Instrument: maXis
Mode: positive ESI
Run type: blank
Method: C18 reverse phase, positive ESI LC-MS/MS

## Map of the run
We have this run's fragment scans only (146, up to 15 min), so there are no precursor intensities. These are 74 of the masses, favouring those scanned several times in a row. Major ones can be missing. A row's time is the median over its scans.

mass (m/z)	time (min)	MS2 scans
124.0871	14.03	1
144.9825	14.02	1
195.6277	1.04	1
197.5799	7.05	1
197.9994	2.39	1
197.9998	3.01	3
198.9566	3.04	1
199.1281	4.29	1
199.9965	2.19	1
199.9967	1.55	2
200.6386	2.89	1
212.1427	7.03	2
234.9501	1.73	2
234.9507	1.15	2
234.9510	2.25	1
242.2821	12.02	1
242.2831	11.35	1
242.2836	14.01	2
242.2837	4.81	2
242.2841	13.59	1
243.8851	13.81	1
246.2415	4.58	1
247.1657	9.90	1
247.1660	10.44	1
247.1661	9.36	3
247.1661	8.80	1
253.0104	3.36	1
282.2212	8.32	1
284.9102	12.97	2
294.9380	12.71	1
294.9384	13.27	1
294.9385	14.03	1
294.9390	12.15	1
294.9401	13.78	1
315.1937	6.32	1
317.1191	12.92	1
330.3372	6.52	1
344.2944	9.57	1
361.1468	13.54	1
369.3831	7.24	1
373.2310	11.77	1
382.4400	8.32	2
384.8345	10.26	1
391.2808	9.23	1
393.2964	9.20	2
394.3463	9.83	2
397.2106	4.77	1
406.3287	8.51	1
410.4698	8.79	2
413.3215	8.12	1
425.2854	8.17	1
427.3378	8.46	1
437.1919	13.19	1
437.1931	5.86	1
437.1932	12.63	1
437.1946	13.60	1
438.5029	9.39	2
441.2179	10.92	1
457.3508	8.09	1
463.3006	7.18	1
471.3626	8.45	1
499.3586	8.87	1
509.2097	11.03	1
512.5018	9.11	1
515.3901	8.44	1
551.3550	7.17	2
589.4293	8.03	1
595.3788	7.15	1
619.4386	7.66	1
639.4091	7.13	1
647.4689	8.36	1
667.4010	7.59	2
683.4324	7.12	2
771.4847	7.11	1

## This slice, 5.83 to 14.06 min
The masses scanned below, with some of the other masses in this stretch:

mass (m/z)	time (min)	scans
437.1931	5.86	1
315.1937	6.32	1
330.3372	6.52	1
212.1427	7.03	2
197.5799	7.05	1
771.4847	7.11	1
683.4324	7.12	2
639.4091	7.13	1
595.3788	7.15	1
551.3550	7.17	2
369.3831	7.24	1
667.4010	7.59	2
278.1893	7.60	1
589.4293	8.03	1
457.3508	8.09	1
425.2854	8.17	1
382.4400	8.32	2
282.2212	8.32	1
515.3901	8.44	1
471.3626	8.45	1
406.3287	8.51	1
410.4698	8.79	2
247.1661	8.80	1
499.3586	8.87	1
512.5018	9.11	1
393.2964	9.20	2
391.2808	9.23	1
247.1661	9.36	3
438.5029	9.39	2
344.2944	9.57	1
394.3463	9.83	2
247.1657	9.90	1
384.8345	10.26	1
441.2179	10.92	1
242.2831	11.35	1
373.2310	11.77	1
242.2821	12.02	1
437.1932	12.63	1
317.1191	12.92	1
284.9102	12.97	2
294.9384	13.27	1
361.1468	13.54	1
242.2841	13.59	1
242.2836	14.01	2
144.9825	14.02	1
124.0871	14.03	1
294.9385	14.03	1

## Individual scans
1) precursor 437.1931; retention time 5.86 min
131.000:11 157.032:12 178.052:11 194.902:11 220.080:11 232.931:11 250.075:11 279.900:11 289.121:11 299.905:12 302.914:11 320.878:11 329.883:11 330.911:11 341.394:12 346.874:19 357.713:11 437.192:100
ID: Ion formula probably C24H30NaO6+. This scan alone may not settle the call. Much of the strong signal is not assigned to this ion.

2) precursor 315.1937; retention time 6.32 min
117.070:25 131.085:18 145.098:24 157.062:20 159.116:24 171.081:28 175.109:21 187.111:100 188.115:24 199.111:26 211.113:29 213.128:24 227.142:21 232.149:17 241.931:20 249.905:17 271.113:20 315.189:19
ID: Ion formula probably C20H27O3+. Much of the strong signal is not assigned to this ion.

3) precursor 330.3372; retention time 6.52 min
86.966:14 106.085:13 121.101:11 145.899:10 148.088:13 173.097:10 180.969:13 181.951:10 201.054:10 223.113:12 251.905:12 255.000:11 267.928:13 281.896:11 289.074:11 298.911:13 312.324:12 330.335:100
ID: Ion formula probably C20H44NO2+. Much of the strong signal is not assigned to this ion.

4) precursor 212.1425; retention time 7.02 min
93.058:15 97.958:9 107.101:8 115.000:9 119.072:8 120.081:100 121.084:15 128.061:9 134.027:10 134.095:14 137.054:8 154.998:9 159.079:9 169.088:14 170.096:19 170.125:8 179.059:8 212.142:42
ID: C15H18N+; most likely C15H17N as [M+H]+. No structure assigned. Confidence 0.80.
Ranked candidates for C15H17N [M+H]+:
0.22 N-phenyl-4-propan-2-ylaniline, CC(C)c1ccc(Nc2ccccc2)cc1
0.78 other
Peak formulas, by exact mass:
212.142: C15H18N+ precursor
170.096: C12H12N+ loss of C3H6
134.095: C9H12N+ loss of C6H6
120.081: C8H10N+ loss of C7H8

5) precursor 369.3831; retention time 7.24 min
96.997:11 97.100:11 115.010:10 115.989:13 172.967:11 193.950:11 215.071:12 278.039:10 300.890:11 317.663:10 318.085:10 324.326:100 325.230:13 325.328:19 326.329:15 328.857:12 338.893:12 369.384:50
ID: Ion formula probably C23H49N2O+.

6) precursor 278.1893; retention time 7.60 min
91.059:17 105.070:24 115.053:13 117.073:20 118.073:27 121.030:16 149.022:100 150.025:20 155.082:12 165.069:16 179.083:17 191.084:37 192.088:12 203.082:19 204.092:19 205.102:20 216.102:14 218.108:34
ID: The ion is C20H24N+. This scan alone may not settle the call. Much of the strong signal is not assigned to this ion.

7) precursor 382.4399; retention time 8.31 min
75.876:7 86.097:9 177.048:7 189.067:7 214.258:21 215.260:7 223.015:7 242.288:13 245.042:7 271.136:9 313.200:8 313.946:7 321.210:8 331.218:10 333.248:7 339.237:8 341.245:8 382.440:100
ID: Ion formula probably C26H56N+. This scan alone may not settle the call.

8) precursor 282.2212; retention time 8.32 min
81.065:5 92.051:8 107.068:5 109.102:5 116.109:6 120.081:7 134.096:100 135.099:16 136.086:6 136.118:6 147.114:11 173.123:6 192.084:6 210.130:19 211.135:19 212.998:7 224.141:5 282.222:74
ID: [M+H]+ of C20H27N; probably DBDPA, CC(C)(C)c1ccc(Nc2ccc(C(C)(C)C)cc2)cc1 or a near isomer. Confidence 0.74. Class: Benzene and substituted derivatives.
Ranked candidates for C20H27N [M+H]+:
0.45 DBDPA, CC(C)(C)c1ccc(Nc2ccc(C(C)(C)C)cc2)cc1
0.12 N-phenyl-4-(2,4,4-trimethylpentan-2-yl)aniline, CC(C)(C)CC(C)(C)c1ccc(Nc2ccccc2)cc1
0.43 other
Peak formulas, by exact mass:
282.222: C20H28N+ precursor
224.141: C16H18N+ loss of C4H10
134.096: C9H12N+
120.081: C8H10N+
109.102: C8H13+

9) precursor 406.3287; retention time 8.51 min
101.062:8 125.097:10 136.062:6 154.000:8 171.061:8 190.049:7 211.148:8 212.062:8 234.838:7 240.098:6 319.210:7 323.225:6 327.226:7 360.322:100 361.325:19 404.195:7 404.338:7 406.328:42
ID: The ion is C25H44NO3+. This scan alone may not settle the call.

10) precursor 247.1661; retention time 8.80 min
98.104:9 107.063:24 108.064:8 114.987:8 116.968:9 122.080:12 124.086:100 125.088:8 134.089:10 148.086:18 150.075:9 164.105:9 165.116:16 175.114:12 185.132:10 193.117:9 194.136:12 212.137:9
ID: Ion formula probably C12H19N6+. Confidence 0.68.
Peak formulas, by exact mass:
148.086: C8H10N3+ loss of C4H9N3
124.086: C6H10N3+

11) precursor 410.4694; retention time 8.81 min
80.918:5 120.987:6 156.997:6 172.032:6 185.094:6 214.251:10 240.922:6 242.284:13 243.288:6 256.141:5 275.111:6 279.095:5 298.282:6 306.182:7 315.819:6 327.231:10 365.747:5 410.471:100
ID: Ion formula probably C28H60N+. This scan alone may not settle the call.

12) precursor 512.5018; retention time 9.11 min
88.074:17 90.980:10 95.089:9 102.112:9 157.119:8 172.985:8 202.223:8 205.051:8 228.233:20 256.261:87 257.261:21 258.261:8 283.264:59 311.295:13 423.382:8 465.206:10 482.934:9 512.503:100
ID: Ion formula probably C32H66NO3+. Confidence 0.55.
Peak formulas, by exact mass:
512.503: C32H66NO3+ precursor
311.295: C20H39O2+
283.264: C18H35O2+
256.261: C16H34NO+
228.233: C14H30NO+
88.074: C4H10NO+

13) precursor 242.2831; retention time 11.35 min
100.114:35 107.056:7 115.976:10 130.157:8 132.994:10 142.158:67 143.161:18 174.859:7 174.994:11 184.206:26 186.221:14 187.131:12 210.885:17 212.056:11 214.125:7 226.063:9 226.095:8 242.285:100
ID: The ion is C16H36N+. This scan alone may not settle the call.

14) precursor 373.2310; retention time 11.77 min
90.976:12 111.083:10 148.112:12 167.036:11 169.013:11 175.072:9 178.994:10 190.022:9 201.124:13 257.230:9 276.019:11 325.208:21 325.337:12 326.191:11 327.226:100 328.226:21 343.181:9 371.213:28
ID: Precursor loses CH2O2 to 327.226.

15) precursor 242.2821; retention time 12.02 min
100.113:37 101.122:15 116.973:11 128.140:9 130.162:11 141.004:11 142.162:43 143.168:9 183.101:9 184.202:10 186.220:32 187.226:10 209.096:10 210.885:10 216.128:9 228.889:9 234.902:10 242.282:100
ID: The ion is C16H36N+. This scan alone may not settle the call.

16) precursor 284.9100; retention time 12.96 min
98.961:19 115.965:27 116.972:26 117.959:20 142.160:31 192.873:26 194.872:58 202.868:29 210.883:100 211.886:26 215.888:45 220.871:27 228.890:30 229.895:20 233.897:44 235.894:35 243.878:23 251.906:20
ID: Likely inorganic or metal-containing ion. This scan alone may not settle the call. Confidence 0.77.

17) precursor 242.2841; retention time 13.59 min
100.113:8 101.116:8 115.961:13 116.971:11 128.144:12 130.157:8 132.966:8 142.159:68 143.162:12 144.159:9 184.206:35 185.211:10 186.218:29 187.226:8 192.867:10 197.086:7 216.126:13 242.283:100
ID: The ion is C16H36N+. This scan alone may not settle the call.

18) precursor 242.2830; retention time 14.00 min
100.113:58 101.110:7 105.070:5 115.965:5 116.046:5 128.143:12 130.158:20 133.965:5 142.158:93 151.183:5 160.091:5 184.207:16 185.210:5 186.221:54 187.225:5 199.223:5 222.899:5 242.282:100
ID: [M]+ of C16H36N, probably Tetrabutylammonium, CCCC[N+](CCCC)(CCCC)CCCC. Confidence 0.78.
Ranked candidates for C16H36N [M]+:
0.78 Tetrabutylammonium, CCCC[N+](CCCC)(CCCC)CCCC
0.22 other
Peak formulas, by exact mass:
242.282: C16H36N+ precursor
186.221: C12H28N+ loss of C4H8
184.207: C12H26N+ loss of C4H10
142.158: C9H20N+
130.158: C8H20N+
128.143: C8H18N+
100.113: C6H14N+

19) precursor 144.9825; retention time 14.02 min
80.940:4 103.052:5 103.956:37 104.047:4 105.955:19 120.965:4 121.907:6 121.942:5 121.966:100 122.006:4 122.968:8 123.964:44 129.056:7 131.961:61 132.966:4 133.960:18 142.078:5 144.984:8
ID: Likely inorganic or metal-containing ion. Confidence 0.80.

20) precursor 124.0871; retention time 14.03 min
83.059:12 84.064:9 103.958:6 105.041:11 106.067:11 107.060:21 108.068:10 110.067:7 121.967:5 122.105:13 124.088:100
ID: The ion is C6H10N3+.

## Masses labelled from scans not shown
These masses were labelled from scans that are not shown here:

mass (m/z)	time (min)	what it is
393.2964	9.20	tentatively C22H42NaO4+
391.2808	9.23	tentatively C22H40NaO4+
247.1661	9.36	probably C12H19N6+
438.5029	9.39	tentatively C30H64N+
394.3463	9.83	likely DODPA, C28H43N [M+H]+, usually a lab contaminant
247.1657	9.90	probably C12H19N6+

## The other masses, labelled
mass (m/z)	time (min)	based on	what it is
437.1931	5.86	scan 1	tentatively C24H30NaO6+ (the spectrum may be mixed)
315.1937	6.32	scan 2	tentatively C20H27O3+ (the spectrum may be mixed)
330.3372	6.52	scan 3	tentatively C20H44NO2+ (the spectrum may be mixed)
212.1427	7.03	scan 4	probably C15H17N [M+H]+
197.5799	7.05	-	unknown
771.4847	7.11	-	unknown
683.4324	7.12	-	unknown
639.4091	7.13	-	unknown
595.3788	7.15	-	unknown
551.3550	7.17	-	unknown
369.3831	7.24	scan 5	tentatively C23H49N2O+
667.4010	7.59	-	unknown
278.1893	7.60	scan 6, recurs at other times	probably C20H24N+ (the spectrum may be mixed) (perhaps background, or a peak's tail)
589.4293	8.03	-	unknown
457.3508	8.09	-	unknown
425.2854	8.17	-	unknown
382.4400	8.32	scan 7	tentatively C26H56N+
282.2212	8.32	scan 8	likely DBDPA or an isomer, C20H27N [M+H]+, usually a lab contaminant
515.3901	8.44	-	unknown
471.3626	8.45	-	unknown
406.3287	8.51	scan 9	probably C25H44NO3+
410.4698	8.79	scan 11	tentatively C28H60N+
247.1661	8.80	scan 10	tentatively C12H19N6+
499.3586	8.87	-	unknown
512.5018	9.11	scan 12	tentatively C32H66NO3+
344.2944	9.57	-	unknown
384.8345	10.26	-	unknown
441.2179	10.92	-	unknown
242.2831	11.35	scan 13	probably C16H36N+
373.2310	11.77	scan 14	unknown
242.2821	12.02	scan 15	probably C16H36N+
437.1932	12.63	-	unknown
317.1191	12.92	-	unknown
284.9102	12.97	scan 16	probably an inorganic or metal-containing ion
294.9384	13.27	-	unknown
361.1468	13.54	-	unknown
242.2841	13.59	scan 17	probably C16H36N+
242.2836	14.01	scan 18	likely Tetrabutylammonium, C16H36N [M]+, usually a lab contaminant
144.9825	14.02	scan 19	probably an inorganic or metal-containing ion
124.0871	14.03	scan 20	probably C6H10N3+
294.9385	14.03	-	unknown